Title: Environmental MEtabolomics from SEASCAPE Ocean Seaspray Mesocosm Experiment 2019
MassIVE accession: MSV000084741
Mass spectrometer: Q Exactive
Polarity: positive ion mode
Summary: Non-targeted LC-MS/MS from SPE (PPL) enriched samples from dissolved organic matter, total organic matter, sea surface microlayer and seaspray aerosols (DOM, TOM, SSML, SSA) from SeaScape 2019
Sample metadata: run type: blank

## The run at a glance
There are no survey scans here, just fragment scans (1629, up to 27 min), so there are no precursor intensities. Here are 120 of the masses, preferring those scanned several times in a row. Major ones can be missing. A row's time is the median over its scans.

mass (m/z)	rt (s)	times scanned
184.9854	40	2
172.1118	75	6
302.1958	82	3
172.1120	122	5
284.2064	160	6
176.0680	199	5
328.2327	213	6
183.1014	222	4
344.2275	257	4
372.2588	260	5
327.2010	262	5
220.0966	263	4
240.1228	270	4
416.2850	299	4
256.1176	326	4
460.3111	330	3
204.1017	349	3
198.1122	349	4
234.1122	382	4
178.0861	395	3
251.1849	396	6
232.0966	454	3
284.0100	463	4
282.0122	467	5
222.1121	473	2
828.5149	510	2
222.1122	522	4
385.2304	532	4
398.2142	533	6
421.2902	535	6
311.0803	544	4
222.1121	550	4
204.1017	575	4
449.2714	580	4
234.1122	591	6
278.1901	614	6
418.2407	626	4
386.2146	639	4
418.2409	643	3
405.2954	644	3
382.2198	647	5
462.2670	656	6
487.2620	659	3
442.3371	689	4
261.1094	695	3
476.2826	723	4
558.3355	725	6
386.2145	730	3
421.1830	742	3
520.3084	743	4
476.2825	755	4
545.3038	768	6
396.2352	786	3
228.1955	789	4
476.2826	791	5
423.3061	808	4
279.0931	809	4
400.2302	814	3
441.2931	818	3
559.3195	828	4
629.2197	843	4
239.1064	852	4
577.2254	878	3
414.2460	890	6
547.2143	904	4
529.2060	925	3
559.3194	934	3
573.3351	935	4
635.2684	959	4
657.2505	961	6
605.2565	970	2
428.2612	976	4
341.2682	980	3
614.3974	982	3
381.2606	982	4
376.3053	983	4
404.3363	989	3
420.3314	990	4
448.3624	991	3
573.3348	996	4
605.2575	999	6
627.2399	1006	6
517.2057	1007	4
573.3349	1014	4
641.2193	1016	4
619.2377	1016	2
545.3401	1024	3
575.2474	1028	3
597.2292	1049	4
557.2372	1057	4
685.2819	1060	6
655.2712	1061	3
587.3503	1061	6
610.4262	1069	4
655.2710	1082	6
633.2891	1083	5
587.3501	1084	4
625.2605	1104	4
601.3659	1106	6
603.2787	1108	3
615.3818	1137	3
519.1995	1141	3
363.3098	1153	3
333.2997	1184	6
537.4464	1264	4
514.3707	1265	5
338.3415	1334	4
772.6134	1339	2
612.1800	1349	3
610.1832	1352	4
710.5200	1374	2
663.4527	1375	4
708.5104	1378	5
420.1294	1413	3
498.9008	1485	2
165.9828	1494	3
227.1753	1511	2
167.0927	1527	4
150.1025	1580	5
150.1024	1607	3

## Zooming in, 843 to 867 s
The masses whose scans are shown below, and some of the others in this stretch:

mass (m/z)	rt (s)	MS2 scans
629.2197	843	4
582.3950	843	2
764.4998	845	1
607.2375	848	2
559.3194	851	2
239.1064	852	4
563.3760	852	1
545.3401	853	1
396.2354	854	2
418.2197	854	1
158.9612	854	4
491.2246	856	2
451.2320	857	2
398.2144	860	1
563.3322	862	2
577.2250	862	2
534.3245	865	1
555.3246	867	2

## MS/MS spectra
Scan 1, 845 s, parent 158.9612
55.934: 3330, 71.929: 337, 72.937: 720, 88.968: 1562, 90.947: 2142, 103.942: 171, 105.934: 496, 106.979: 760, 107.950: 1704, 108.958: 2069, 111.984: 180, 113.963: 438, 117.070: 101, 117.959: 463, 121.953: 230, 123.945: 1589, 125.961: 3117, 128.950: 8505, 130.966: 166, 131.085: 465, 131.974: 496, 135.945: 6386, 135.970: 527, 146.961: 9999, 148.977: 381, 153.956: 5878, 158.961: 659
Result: Reads as inorganic or metal-containing ion. Estimated probability 0.80.

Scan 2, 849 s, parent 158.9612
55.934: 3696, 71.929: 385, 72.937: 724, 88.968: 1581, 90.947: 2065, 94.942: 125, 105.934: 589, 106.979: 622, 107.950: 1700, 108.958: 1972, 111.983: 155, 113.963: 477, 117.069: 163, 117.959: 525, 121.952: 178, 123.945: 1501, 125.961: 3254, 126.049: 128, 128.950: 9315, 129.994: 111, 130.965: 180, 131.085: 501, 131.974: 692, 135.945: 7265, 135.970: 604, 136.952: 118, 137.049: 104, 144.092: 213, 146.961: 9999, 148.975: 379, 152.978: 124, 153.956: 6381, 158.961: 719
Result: Reads as inorganic or metal-containing ion. Estimated probability 0.80.

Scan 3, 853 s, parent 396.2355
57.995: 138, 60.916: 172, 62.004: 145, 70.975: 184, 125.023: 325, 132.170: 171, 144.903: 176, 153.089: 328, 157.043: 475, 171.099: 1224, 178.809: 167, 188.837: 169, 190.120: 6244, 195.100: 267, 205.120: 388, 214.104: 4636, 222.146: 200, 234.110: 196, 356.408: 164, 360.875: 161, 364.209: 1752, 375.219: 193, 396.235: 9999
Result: Likely formula C19H35NO6 ([M+Na]+, ion C19H35NNaO6+). Estimated probability 0.75.
Peak assignments: 396.235: C19H35NNaO6+ precursor | 364.209: C18H31NNaO5+ (loss of CH4O) | 214.104: C8H17NNaO4+ | 205.120: C11H18NaO2+ | 190.120: C10H17NNaO+ | 171.099: C7H16NaO3+ | 153.089: C7H14NaO2+ | 125.023: C6H5O3+

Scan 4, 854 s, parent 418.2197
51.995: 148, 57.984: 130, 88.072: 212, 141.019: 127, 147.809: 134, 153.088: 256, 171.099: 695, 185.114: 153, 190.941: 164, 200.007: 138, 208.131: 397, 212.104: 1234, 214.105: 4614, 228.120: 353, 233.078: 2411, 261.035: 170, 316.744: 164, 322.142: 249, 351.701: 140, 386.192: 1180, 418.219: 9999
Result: Best ion formula, uncertain: C21H33NNaO6+. Estimated probability 0.59.
Peak assignments: 418.219: C21H33NNaO6+ precursor | 386.192: C20H29NNaO5+ (loss of CH4O) | 233.078: C11H14NaO4+ | 228.120: C9H19NNaO4+ | 214.105: C8H17NNaO4+ | 212.104: C12H15NNaO+ | 208.131: C10H19NNaO2+ | 171.099: C7H16NaO3+ | 153.088: C7H14NaO2+

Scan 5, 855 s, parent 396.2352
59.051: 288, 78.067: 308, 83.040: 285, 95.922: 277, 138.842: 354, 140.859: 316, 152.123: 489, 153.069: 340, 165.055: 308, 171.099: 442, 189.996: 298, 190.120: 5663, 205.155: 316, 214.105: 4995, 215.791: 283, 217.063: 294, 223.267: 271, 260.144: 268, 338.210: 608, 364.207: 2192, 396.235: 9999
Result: Likely formula C19H35NO6 ([M+Na]+, ion C19H35NNaO6+). Estimated probability 0.74.
Peak assignments: 396.235: C19H35NNaO6+ precursor | 214.105: C8H17NNaO4+ | 205.155: C12H22NaO+ | 190.120: C10H17NNaO+ | 171.099: C7H16NaO3+ | 165.055: C9H9O3+ | 153.069: C12H9+

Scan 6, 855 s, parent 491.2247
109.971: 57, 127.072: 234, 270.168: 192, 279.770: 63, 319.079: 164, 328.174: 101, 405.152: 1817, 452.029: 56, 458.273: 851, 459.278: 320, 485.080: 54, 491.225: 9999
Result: Likely formula C24H36O9 ([M+Na]+, ion C24H36NaO9+). Estimated probability 0.91. Class: Benzene and substituted derivatives.
Peak assignments: 491.225: C24H36NaO9+ precursor | 405.152: C19H26NaO8+ (loss of C5H10O) | 319.079: C14H16NaO7+ | 127.072: C5H12NaO2+

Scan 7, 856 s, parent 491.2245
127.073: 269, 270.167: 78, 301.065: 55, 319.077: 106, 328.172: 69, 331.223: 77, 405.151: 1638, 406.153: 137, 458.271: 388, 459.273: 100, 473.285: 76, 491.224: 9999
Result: Likely formula C24H36O9 ([M+Na]+, ion C24H36NaO9+). Estimated probability 0.91. Class: Benzene and substituted derivatives.
Peak assignments: 491.224: C24H36NaO9+ precursor | 405.151: C19H26NaO8+ (loss of C5H10O) | 331.223: C19H32NaO3+ | 127.073: C5H12NaO2+

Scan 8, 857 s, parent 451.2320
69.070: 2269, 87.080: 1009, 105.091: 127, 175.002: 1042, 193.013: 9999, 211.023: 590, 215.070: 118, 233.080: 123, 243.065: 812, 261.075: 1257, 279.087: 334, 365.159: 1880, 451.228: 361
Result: Best ion formula, uncertain: C24H35O8+. Estimated probability 0.58.
Peak assignments: 451.228: C24H35O8+ precursor | 365.159: C19H25O7+ (loss of C5H10O) | 261.075: C14H13O5+ | 243.065: C14H11O4+ | 211.023: C9H7O6+ | 193.013: C9H5O5+ | 87.080: C5H11O+ | 69.070: C5H9+

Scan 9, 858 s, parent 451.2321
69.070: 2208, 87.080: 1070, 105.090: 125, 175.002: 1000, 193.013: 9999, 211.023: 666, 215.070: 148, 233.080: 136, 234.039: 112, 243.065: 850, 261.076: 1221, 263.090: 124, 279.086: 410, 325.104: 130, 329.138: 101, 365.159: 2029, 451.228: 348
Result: Best ion formula, uncertain: C24H35O8+. Estimated probability 0.58.
Peak assignments: 451.228: C24H35O8+ precursor | 365.159: C19H25O7+ (loss of C5H10O) | 279.086: C14H15O6+ | 261.076: C14H13O5+ | 243.065: C14H11O4+ | 211.023: C9H7O6+ | 193.013: C9H5O5+ | 87.080: C5H11O+ | 69.070: C5H9+

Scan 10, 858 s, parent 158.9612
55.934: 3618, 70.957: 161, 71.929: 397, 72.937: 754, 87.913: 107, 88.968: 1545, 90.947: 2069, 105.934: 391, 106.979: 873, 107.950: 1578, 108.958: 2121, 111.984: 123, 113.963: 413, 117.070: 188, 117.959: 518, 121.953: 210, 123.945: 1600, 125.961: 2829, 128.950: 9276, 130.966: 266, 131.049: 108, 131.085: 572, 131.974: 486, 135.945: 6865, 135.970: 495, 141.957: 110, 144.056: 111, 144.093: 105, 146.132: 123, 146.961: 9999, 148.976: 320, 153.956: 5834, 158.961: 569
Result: Reads as inorganic or metal-containing ion. Estimated probability 0.80.

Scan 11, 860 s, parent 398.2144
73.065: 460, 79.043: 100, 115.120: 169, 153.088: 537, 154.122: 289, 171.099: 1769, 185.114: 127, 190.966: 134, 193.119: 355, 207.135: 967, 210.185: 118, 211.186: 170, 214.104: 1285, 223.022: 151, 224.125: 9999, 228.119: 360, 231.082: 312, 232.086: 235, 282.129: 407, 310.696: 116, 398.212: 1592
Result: Likely formula C18H33NO7 ([M+Na]+, ion C18H33NNaO7+). Estimated probability 0.79.
Peak assignments: 398.212: C18H33NNaO7+ precursor | 224.125: C10H19NNaO3+ | 214.104: C8H17NNaO4+ | 207.135: C11H20NaO2+ | 171.099: C7H16NaO3+ | 153.088: C7H14NaO2+ | 73.065: C4H9O+

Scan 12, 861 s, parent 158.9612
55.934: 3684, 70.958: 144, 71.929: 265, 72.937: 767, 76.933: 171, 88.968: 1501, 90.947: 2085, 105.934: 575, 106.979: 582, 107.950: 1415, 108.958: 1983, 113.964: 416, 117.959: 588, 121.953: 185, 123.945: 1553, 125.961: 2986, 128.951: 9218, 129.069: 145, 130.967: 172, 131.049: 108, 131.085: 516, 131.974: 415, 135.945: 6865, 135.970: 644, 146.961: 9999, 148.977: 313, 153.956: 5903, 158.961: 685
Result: Reads as inorganic or metal-containing ion. Estimated probability 0.80.

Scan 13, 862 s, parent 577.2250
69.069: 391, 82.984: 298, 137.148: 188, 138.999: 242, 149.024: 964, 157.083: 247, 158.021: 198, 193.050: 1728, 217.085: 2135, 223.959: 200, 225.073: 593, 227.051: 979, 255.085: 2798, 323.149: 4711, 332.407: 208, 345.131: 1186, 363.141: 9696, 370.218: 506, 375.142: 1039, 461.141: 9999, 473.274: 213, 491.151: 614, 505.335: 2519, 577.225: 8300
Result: Likely formula C27H38O12 ([M+Na]+, ion C27H38NaO12+). Estimated probability 0.89.
Peak assignments: 577.225: C27H38NaO12+ precursor | 491.151: C22H28NaO11+ (loss of C5H10O) | 461.141: C21H26NaO10+ | 375.142: C20H23O7+ | 363.141: C17H24NaO7+ | 345.131: C17H22NaO6+ | 323.149: C17H23O6+ | 255.085: C12H15O6+ | 227.051: C8H12NaO6+ | 225.073: C9H14NaO5+ | 217.085: C13H13O3+ | 193.050: C10H9O4+ | 149.024: C8H5O3+

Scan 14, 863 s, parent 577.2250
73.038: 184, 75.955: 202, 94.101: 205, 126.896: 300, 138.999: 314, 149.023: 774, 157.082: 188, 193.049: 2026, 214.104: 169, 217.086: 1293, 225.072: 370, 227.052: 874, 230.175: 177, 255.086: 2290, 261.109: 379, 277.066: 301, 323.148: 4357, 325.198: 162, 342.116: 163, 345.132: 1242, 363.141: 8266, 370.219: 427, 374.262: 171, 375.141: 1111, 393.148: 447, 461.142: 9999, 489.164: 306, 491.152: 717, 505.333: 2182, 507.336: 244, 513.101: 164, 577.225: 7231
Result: Likely formula C27H38O12 ([M+Na]+, ion C27H38NaO12+). Estimated probability 0.90.
Peak assignments: 577.225: C27H38NaO12+ precursor | 491.152: C22H28NaO11+ (loss of C5H10O) | 461.142: C21H26NaO10+ | 375.141: C18H24NaO7+ | 363.141: C17H24NaO7+ | 345.132: C19H21O6+ | 323.148: C17H23O6+ | 255.086: C12H15O6+ | 227.052: C8H12NaO6+ | 217.086: C13H13O3+ | 193.049: C10H9O4+ | 149.023: C8H5O3+

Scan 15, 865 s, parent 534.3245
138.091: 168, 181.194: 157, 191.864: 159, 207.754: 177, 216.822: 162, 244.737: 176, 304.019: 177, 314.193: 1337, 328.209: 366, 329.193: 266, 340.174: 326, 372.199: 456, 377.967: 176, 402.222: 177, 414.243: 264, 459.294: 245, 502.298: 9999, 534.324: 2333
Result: Losses from the precursor: CH4O to 502.298. Tentative formulas, best first: C30H48NO5S+, score 0.28. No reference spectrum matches.

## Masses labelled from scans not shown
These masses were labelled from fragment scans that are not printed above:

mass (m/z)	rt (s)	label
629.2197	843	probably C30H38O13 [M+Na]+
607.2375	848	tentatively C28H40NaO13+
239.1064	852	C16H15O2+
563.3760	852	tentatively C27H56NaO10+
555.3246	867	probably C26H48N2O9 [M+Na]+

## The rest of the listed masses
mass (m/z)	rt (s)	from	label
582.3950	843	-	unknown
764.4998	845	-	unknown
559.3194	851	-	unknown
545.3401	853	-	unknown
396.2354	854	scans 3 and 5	probably C19H35NO6 [M+Na]+
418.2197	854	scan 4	tentatively C21H33NNaO6+
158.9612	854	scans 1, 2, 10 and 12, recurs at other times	probably an inorganic or metal-containing ion (perhaps background, or a peak's tail)
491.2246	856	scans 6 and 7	probably C24H36O9 [M+Na]+
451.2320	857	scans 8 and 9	tentatively C24H35O8+
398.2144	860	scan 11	probably C18H33NO7 [M+Na]+
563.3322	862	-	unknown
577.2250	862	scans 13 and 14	probably C27H38O12 [M+Na]+
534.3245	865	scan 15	unknown